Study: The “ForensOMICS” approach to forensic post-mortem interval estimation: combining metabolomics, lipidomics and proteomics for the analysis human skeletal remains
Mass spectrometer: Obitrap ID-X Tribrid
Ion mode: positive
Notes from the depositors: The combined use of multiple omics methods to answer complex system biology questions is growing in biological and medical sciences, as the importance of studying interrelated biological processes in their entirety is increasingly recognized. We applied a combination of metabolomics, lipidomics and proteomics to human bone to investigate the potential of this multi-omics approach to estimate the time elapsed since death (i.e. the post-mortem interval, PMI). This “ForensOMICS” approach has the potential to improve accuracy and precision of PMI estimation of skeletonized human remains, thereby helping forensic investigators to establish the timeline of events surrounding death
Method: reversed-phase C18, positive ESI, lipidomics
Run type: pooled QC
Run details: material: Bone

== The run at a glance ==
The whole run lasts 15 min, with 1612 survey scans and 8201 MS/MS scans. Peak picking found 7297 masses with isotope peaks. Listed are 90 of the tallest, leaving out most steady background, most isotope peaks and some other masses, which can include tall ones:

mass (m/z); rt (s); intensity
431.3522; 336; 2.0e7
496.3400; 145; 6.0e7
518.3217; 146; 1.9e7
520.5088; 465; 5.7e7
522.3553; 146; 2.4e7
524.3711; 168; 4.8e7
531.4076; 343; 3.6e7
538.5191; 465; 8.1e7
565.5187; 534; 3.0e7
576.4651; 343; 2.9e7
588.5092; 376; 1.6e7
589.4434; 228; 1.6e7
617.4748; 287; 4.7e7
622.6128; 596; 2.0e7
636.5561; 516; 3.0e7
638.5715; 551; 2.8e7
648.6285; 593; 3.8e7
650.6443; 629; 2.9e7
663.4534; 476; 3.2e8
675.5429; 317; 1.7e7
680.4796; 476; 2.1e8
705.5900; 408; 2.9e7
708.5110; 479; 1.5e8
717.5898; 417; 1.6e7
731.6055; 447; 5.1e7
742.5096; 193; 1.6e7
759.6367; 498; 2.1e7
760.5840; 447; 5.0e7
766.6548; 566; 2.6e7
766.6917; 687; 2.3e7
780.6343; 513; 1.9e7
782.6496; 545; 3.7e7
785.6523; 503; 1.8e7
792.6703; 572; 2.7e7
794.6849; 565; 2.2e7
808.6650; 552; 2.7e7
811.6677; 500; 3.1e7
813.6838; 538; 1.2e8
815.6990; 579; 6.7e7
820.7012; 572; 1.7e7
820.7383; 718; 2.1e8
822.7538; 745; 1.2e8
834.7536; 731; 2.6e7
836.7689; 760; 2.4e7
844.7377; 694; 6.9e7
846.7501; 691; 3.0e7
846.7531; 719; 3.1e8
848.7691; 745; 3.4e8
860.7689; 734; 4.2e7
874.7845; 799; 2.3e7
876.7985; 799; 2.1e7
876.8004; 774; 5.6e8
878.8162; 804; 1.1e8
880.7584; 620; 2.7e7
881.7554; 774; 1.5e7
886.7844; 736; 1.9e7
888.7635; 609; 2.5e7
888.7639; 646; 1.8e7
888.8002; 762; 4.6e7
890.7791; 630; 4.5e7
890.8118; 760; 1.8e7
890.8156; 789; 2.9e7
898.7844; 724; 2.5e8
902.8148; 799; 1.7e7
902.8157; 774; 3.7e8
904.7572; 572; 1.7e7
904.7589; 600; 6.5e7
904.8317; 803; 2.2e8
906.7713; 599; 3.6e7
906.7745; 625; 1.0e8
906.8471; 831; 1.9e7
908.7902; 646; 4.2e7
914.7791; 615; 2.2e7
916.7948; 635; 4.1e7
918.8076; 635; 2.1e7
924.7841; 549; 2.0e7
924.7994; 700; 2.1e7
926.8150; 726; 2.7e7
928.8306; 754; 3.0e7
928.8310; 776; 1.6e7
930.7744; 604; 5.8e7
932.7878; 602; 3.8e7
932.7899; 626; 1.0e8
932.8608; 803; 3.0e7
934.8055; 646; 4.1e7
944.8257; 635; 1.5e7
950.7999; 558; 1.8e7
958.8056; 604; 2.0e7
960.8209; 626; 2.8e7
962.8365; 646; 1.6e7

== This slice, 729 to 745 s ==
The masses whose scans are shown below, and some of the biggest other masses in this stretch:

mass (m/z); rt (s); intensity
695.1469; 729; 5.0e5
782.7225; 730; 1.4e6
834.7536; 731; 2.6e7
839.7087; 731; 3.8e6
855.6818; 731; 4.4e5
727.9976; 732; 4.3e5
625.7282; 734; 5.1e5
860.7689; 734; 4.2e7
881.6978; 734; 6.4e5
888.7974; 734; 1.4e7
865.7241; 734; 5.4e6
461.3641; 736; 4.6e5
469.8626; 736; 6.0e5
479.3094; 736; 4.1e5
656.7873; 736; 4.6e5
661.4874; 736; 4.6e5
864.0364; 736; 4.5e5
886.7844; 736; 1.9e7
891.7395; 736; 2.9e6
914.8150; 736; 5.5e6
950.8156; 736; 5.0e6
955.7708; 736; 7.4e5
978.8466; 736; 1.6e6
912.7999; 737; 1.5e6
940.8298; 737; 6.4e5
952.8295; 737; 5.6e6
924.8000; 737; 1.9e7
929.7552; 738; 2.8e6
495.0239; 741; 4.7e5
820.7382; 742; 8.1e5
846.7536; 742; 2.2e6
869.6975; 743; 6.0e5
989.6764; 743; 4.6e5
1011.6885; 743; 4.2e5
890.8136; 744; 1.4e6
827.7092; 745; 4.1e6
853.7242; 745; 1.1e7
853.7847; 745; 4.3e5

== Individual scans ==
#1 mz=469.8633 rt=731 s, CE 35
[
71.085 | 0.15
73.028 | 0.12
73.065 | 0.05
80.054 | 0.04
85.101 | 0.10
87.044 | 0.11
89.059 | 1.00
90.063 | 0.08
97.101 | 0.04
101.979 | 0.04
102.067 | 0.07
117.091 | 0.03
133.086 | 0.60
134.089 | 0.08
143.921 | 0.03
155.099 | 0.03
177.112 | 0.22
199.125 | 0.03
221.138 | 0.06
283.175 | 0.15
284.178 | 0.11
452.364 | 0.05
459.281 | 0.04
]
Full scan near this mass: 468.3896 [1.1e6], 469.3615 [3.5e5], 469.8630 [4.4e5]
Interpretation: Small ions: 89.059 C4H9O2+, 87.044 C4H7O2+, 85.101 C6H13+, 73.065 C4H9O+, 73.028 C3H5O2+, 71.085 C5H11+. No formula scored well. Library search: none.

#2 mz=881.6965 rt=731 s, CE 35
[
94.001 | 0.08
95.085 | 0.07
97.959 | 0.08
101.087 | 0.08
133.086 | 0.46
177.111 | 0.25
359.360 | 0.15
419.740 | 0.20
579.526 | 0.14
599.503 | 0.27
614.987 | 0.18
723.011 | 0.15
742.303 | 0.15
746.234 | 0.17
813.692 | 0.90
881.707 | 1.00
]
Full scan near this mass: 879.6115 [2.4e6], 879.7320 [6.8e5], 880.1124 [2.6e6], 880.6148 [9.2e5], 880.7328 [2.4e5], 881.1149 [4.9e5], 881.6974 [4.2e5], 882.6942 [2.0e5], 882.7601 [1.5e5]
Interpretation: Best ion formula, uncertain: C54H98KO6+. The spectrum may be mixed.
Assigned peaks:
881.707 C54H98KO6+ (precursor)
813.692 C52H93O6+ loss of C2H5K
599.503 C39H67O4+
579.526 C39H72K+
95.085 C7H11+

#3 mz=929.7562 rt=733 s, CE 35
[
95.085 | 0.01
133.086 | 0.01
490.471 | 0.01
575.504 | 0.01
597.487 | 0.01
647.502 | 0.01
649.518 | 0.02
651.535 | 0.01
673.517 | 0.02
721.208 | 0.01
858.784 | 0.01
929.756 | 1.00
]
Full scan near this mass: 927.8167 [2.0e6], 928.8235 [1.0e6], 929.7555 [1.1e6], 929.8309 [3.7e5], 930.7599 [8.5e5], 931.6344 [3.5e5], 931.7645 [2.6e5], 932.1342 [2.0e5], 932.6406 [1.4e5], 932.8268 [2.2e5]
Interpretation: Best ion formula, uncertain: C59H102NaO6+.
Assigned peaks:
929.756 C59H102NaO6+ (precursor)
673.517 C43H70NaO4+
651.535 C43H71O4+
597.487 C39H65O4+
575.504 C37H67O4+
95.085 C7H11+

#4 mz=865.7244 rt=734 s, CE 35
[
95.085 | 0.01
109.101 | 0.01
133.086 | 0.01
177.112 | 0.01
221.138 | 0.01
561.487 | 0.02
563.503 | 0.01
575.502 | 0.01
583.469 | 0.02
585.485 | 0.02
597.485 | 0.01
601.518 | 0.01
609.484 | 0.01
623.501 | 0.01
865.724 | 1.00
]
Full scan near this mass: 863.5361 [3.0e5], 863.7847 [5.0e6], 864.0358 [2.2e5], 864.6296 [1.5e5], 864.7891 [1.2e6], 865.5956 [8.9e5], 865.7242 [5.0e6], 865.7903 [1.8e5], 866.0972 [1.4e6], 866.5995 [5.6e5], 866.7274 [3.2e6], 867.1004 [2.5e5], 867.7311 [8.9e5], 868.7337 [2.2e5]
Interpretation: Elutes with scan 2, and the two masses fit one molecule, C54H98O6, as [M+K]+ there and [M+Na]+ here. The ion is then C54H98NaO6+.
Assigned peaks:
865.724 C54H98NaO6+ (precursor)
623.501 C39H68NaO4+
609.484 C38H66NaO4+
575.502 C37H67O4+
563.503 C36H67O4+
561.487 C36H65O4+
109.101 C8H13+
95.085 C7H11+

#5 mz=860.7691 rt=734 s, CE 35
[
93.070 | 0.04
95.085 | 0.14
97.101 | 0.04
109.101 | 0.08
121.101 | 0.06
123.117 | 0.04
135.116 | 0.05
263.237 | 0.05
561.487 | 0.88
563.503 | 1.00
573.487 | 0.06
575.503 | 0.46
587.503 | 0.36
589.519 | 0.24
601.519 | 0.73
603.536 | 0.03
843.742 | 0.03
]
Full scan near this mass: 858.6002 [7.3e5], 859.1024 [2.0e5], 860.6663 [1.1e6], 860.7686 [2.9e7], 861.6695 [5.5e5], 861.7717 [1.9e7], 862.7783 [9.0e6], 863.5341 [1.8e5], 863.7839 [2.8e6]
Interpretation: Comes out with scan 4, and together they fit one molecule, C54H98O6, as [M+Na]+ there and [M+NH4]+ here. [M+NH4]+ of TG 51:3, C54H98O6 (rule-based lipid annotation).
Assigned peaks:
601.519 C39H69O4+
589.519 C38H69O4+
587.503 C38H67O4+
575.503 C37H67O4+
573.487 C37H65O4+
563.503 C36H67O4+
561.487 C36H65O4+
263.237 C18H31O+
135.116 C10H15+
121.101 C9H13+
109.101 C8H13+
95.085 C7H11+

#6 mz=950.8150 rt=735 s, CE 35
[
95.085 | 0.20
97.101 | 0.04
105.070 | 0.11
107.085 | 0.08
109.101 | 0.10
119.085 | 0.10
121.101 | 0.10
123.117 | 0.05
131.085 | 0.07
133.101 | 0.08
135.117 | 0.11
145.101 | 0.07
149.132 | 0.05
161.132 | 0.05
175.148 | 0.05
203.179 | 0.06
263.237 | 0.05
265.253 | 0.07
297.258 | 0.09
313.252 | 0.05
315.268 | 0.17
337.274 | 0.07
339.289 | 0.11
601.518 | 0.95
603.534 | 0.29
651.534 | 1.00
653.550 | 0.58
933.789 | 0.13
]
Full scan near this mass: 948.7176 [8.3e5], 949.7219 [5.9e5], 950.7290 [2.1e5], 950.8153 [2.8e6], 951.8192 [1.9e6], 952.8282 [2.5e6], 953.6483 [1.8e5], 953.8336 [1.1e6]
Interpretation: [M+NH4]+ of TG 58:7, C61H104O6 (rule-based lipid annotation).
Assigned peaks:
933.789 C61H105O6+ loss of NH3
653.550 C43H73O4+
651.534 C43H71O4+
603.534 C39H71O4+
601.518 C39H69O4+
339.289 C21H39O3+
337.274 C21H37O3+
315.268 C22H35O+
313.252 C22H33O+
297.258 C22H33+
265.253 C18H33O+
263.237 C18H31O+
203.179 C15H23+
175.148 C13H19+
161.132 C12H17+
149.132 C11H17+
145.101 C11H13+
135.117 C10H15+
131.085 C10H11+
123.117 C9H15+
121.101 C9H13+
119.085 C9H11+
109.101 C8H13+
107.085 C8H11+
105.070 C8H9+
97.101 C7H13+
95.085 C7H11+

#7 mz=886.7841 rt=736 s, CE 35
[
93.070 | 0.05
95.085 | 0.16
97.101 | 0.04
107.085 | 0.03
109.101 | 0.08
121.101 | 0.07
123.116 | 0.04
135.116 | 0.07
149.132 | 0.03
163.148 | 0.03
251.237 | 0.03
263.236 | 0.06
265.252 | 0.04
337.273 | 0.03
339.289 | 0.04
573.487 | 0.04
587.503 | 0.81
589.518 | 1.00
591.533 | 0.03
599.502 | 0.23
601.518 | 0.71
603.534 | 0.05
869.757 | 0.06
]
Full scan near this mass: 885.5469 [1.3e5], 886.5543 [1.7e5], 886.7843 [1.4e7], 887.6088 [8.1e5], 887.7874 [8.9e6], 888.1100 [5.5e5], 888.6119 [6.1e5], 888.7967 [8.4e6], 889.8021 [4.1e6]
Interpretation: triacylglycerol; TG 53:4; C56H100O6; [M+NH4]+.
Assigned peaks:
869.757 C56H101O6+ loss of NH3
603.534 C39H71O4+
601.518 C39H69O4+
599.502 C39H67O4+
589.518 C38H69O4+
587.503 C38H67O4+
265.252 C18H33O+
263.236 C18H31O+
135.116 C10H15+
123.116 C9H15+
121.101 C9H13+
109.101 C8H13+
97.101 C7H13+
95.085 C7H11+
93.070 C7H9+

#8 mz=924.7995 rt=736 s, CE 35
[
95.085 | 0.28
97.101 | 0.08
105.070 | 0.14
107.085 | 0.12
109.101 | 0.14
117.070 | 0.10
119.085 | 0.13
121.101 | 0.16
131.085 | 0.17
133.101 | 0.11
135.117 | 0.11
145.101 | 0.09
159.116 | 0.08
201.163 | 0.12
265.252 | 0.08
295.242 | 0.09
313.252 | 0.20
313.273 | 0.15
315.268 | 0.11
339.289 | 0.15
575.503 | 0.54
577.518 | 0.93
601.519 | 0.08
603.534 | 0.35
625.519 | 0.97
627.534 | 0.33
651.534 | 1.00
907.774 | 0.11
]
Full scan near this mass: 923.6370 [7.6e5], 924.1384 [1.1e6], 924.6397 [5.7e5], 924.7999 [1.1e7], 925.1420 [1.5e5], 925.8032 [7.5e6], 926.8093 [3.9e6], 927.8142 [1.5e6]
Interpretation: Level 3: TG 56:6 | C59H102O6 | [M+NH4]+.
Assigned peaks:
907.774 C59H103O6+ loss of NH3
651.534 C43H71O4+
627.534 C41H71O4+
625.519 C41H69O4+
603.534 C39H71O4+
601.519 C39H69O4+
577.518 C37H69O4+
575.503 C37H67O4+
339.289 C21H39O3+
315.268 C22H35O+
313.273 C19H37O3+
313.252 C22H33O+
295.242 C22H31+
265.252 C18H33O+
201.163 C15H21+
159.116 C12H15+
145.101 C11H13+
135.117 C10H15+
131.085 C10H11+
121.101 C9H13+
119.085 C9H11+
117.070 C9H9+
109.101 C8H13+
107.085 C8H11+
105.070 C8H9+
97.101 C7H13+
95.085 C7H11+

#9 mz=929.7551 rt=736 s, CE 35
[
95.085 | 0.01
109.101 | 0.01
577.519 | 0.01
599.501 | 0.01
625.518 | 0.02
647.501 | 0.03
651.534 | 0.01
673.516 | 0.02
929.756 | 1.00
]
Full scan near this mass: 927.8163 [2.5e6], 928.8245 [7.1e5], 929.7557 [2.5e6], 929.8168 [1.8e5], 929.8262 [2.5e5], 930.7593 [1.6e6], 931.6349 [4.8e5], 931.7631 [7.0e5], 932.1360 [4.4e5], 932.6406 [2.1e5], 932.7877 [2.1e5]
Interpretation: Comes out with scan 8, and together they fit one molecule, C59H102O6, as [M+NH4]+ there and [M+Na]+ here. That would make the ion C59H102NaO6+.
Assigned peaks:
929.756 C59H102NaO6+ (precursor)
673.516 C43H70NaO4+
651.534 C43H71O4+
625.518 C41H69O4+
577.519 C37H69O4+
109.101 C8H13+
95.085 C7H11+

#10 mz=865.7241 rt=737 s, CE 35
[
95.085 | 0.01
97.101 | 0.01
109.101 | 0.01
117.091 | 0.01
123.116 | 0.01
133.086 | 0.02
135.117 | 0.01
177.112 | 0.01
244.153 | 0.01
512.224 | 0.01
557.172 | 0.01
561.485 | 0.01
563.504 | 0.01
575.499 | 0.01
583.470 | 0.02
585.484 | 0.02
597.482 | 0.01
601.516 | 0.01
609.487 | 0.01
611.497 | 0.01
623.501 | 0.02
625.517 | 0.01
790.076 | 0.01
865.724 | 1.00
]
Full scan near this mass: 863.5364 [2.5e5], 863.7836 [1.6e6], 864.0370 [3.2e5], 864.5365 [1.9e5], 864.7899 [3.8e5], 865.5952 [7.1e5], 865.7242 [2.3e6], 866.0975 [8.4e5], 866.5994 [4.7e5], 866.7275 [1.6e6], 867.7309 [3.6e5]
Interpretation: Elutes with scan 5, and the two masses fit one molecule, C54H98O6, as [M+NH4]+ there and [M+Na]+ here. So this ion is probably C54H98NaO6+.
Assigned peaks:
865.724 C54H98NaO6+ (precursor)
623.501 C39H68NaO4+
597.482 C37H66NaO4+
575.499 C35H68NaO4+
563.504 C36H67O4+
135.117 C10H15+
123.116 C9H15+
117.091 C6H13O2+
109.101 C8H13+
97.101 C7H13+
95.085 C7H11+

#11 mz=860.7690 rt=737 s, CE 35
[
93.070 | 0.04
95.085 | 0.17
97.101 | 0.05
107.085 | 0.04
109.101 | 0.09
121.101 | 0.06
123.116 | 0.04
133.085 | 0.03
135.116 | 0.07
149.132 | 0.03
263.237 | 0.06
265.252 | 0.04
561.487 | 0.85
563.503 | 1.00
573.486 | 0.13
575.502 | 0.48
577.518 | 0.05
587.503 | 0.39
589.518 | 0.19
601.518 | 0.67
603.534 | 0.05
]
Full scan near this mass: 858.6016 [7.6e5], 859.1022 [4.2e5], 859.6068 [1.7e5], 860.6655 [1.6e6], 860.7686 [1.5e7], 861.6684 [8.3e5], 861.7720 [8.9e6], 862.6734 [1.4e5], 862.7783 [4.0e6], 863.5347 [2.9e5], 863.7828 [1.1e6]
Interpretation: Appears at about the same time as scan 4, and the two masses fit one molecule, C54H98O6, as [M+Na]+ there and [M+NH4]+ here. Lipid: TG 51:3 (C54H98O6, [M+NH4]+).
Assigned peaks:
603.534 C39H71O4+
601.518 C39H69O4+
589.518 C38H69O4+
587.503 C38H67O4+
577.518 C37H69O4+
575.502 C37H67O4+
573.486 C37H65O4+
563.503 C36H67O4+
561.487 C36H65O4+
263.237 C18H31O+
135.116 C10H15+
123.116 C9H15+
121.101 C9H13+
109.101 C8H13+
97.101 C7H13+
95.085 C7H11+
93.070 C7H9+

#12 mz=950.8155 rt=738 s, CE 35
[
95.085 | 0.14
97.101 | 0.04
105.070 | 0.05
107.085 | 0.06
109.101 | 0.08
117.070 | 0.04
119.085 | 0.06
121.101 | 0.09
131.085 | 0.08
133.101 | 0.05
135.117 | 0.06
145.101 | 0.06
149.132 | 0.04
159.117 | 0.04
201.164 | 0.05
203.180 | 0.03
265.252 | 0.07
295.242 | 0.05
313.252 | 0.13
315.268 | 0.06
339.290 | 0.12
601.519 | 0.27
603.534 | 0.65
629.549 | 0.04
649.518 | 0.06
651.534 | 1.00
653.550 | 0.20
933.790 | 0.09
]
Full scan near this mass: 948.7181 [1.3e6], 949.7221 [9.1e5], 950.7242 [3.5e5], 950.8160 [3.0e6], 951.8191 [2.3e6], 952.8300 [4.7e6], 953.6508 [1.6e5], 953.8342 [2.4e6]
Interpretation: Level 3: TG 58:7 | C61H104O6 | [M+NH4]+.
Assigned peaks:
933.790 C61H105O6+ loss of NH3
653.550 C43H73O4+
651.534 C43H71O4+
649.518 C43H69O4+
629.549 C41H73O4+
603.534 C39H71O4+
601.519 C39H69O4+
339.290 C21H39O3+
315.268 C22H35O+
313.252 C22H33O+
295.242 C22H31+
265.252 C18H33O+
201.164 C15H21+
145.101 C11H13+
135.117 C10H15+
131.085 C10H11+
121.101 C9H13+
119.085 C9H11+
109.101 C8H13+
107.085 C8H11+
105.070 C8H9+
95.085 C7H11+

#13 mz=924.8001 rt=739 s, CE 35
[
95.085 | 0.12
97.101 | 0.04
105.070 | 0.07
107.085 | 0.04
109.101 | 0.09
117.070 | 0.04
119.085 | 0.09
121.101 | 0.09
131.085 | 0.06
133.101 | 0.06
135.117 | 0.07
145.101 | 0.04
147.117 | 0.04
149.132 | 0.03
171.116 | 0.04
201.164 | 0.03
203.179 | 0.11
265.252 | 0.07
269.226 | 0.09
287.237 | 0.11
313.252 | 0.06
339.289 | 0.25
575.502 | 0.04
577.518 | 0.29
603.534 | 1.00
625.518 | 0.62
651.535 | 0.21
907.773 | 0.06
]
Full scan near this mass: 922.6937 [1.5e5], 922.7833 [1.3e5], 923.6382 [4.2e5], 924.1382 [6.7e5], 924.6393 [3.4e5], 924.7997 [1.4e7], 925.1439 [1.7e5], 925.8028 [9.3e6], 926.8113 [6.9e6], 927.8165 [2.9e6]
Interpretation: triacylglycerol; TG 56:6; C59H102O6; [M+NH4]+.
Assigned peaks:
907.773 C59H103O6+ loss of NH3
651.535 C43H71O4+
625.518 C41H69O4+
603.534 C39H71O4+
577.518 C37H69O4+
339.289 C21H39O3+
313.252 C22H33O+
287.237 C20H31O+
269.226 C20H29+
265.252 C18H33O+
203.179 C15H23+
171.116 C13H15+
145.101 C11H13+
135.117 C10H15+
131.085 C10H11+
121.101 C9H13+
119.085 C9H11+
117.070 C9H9+
109.101 C8H13+
107.085 C8H11+
105.070 C8H9+
95.085 C7H11+

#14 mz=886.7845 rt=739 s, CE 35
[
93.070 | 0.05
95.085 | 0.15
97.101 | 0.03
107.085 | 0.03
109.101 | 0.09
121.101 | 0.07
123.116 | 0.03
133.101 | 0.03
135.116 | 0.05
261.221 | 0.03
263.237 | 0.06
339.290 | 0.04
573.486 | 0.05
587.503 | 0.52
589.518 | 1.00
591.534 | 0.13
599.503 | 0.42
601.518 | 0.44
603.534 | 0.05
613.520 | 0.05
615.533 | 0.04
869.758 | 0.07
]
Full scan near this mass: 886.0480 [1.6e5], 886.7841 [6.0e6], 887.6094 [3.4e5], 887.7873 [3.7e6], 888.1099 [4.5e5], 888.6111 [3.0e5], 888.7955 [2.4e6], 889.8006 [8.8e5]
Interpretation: Lipid: TG 53:4 (C56H100O6, [M+NH4]+).
Assigned peaks:
869.758 C56H101O6+ loss of NH3
615.533 C40H71O4+
613.520 C40H69O4+
603.534 C39H71O4+
601.518 C39H69O4+
599.503 C39H67O4+
591.534 C38H71O4+
589.518 C38H69O4+
587.503 C38H67O4+
573.486 C37H65O4+
263.237 C18H31O+
135.116 C10H15+
121.101 C9H13+
109.101 C8H13+
95.085 C7H11+
93.070 C7H9+

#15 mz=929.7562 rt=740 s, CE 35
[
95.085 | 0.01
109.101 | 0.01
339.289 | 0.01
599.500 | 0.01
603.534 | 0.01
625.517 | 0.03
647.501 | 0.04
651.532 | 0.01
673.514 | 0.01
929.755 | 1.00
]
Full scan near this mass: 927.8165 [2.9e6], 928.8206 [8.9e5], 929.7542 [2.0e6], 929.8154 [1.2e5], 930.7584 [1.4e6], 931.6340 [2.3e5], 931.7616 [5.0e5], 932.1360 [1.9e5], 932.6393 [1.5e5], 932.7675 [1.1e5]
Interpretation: Elutes with scan 8, and the two masses fit one molecule, C59H102O6, as [M+NH4]+ there and [M+Na]+ here. The ion is then C59H102NaO6+.
Assigned peaks:
929.755 C59H102NaO6+ (precursor)
673.514 C43H70NaO4+
603.534 C39H71O4+
339.289 C21H39O3+
109.101 C8H13+
95.085 C7H11+

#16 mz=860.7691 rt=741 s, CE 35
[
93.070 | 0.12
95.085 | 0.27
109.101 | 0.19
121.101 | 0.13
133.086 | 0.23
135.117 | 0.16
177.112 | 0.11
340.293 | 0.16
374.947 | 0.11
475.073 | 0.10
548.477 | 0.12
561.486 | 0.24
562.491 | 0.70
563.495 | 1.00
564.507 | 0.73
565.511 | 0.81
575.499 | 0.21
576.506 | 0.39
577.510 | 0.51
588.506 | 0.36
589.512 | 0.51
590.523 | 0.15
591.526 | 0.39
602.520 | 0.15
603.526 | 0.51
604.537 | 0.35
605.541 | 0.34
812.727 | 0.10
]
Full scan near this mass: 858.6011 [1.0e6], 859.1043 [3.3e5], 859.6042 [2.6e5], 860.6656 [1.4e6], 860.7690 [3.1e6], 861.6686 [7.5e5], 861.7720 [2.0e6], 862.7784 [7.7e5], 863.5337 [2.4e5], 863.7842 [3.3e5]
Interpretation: Appears at about the same time as scan 4, and together they fit one molecule, C54H98O6, as [M+Na]+ there and [M+NH4]+ here. triacylglycerol; TG 51:3; C54H98O6; [M+NH4]+. Sum composition; the individual chains are not resolved.
Assigned peaks:
812.727 C53H96O5+•
561.486 C36H65O4+
548.477 C35H64O4+•
135.117 C10H15+
121.101 C9H13+
109.101 C8H13+
95.085 C7H11+
93.070 C7H9+

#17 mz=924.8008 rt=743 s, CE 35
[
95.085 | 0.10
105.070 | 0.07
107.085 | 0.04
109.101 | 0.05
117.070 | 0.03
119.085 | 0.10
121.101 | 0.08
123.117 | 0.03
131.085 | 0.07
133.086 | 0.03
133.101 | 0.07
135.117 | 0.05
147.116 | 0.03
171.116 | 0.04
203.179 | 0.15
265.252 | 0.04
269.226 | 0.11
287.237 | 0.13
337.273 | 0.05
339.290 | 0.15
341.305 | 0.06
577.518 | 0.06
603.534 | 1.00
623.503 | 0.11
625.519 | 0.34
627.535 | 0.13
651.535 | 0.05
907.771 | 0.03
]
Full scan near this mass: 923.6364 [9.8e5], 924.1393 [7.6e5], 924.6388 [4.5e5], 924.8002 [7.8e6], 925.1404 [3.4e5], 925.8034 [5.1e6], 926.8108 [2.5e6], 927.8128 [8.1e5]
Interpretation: Ion C59H106NO6+, likely [M+NH4]+ of C59H102O6; structure open. Likely class: Glycerolipids.
Assigned peaks:
651.535 C43H71O4+
627.535 C41H71O4+
625.519 C41H69O4+
623.503 C41H67O4+
603.534 C39H71O4+
577.518 C37H69O4+
341.305 C21H41O3+
339.290 C21H39O3+
337.273 C21H37O3+
287.237 C20H31O+
269.226 C20H29+
203.179 C15H23+
135.117 C10H15+
131.085 C10H11+
121.101 C9H13+
119.085 C9H11+
109.101 C8H13+
105.070 C8H9+
95.085 C7H11+

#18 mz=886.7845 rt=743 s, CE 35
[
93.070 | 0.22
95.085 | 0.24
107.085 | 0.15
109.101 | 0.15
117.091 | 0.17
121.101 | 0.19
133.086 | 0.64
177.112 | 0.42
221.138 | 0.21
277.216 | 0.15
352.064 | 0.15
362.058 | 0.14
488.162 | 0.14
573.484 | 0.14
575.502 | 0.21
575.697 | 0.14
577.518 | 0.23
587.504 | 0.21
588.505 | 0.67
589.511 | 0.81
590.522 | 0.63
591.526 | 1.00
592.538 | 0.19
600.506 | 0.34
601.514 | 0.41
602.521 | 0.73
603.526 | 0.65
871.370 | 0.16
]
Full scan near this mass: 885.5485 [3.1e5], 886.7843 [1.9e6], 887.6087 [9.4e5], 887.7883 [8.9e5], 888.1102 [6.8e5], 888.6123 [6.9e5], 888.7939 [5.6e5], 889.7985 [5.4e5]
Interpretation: Level 3: TG 53:4 | C56H100O6 | [M+NH4]+.
Assigned peaks:
587.504 C38H67O4+
577.518 C37H69O4+
575.502 C37H67O4+
573.484 C37H65O4+
277.216 C18H29O2+
121.101 C9H13+
117.091 C6H13O2+
109.101 C8H13+
107.085 C8H11+
95.085 C7H11+
93.070 C7H9+

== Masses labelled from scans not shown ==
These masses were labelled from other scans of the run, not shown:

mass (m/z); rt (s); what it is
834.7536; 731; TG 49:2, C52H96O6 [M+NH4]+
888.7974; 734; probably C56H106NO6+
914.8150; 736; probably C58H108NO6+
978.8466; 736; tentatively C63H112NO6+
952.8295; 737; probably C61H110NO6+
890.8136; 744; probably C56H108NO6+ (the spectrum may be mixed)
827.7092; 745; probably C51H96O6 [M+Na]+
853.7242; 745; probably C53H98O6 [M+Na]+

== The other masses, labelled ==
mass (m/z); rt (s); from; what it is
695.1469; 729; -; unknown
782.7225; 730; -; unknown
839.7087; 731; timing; probably [M+Na]+ of the molecule that gives 834.7536 (TG 49:2)
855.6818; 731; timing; probably [M+K]+ of the molecule that gives 834.7536 (TG 49:2)
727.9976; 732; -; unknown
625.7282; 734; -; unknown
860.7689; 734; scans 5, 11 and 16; TG 51:3, C54H98O6 [M+NH4]+
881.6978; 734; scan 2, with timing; probably [M+K]+ of the molecule that gives 860.7689 (TG 51:3)
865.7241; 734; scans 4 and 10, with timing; probably [M+Na]+ of the molecule that gives 860.7689 (TG 51:3)
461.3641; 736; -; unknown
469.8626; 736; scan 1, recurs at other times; unknown (perhaps background, or a peak's tail)
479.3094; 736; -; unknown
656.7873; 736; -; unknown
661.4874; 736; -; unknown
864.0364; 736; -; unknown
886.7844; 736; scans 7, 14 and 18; TG 53:4, C56H100O6 [M+NH4]+
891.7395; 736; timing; probably [M+Na]+ of the molecule that gives 886.7844 (TG 53:4)
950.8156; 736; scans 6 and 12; TG 58:7, C61H104O6 [M+NH4]+
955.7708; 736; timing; probably [M+Na]+ of the molecule that gives 950.8156 (TG 58:7)
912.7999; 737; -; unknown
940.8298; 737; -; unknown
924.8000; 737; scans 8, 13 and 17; TG 56:6, C59H102O6 [M+NH4]+
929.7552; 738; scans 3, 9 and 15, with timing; probably [M+Na]+ of the molecule that gives 924.8000 (TG 56:6)
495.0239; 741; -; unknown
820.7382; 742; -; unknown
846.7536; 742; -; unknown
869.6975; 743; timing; probably [M+K]+ of the molecule that gives 853.7242 (C53H98O6)
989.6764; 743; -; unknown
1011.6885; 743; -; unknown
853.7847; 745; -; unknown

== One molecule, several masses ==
- At 731 s, 3 masses probably come from one molecule, TG 49:2 (C52H96O6): 834.7536 [M+NH4]+, 839.7087 [M+Na]+ and 855.6818 [M+K]+.
- At 734 s, 3 masses probably come from one molecule, TG 51:3 (C54H98O6): 860.7689 [M+NH4]+, 865.7241 [M+Na]+ and 881.6978 [M+K]+.
- At 736 s, 2 masses probably come from one molecule, TG 53:4 (C56H100O6): 886.7844 [M+NH4]+ and 891.7395 [M+Na]+.
- At 736 s, 2 masses probably come from one molecule, TG 58:7 (C61H104O6): 950.8156 [M+NH4]+ and 955.7708 [M+Na]+.
- At 737 s, 2 masses probably come from one molecule, TG 56:6 (C59H102O6): 924.8000 [M+NH4]+ and 929.7552 [M+Na]+.
- At 745 s, 2 masses probably come from one molecule, C53H98O6: 853.7242 [M+Na]+ and 869.6975 [M+K]+.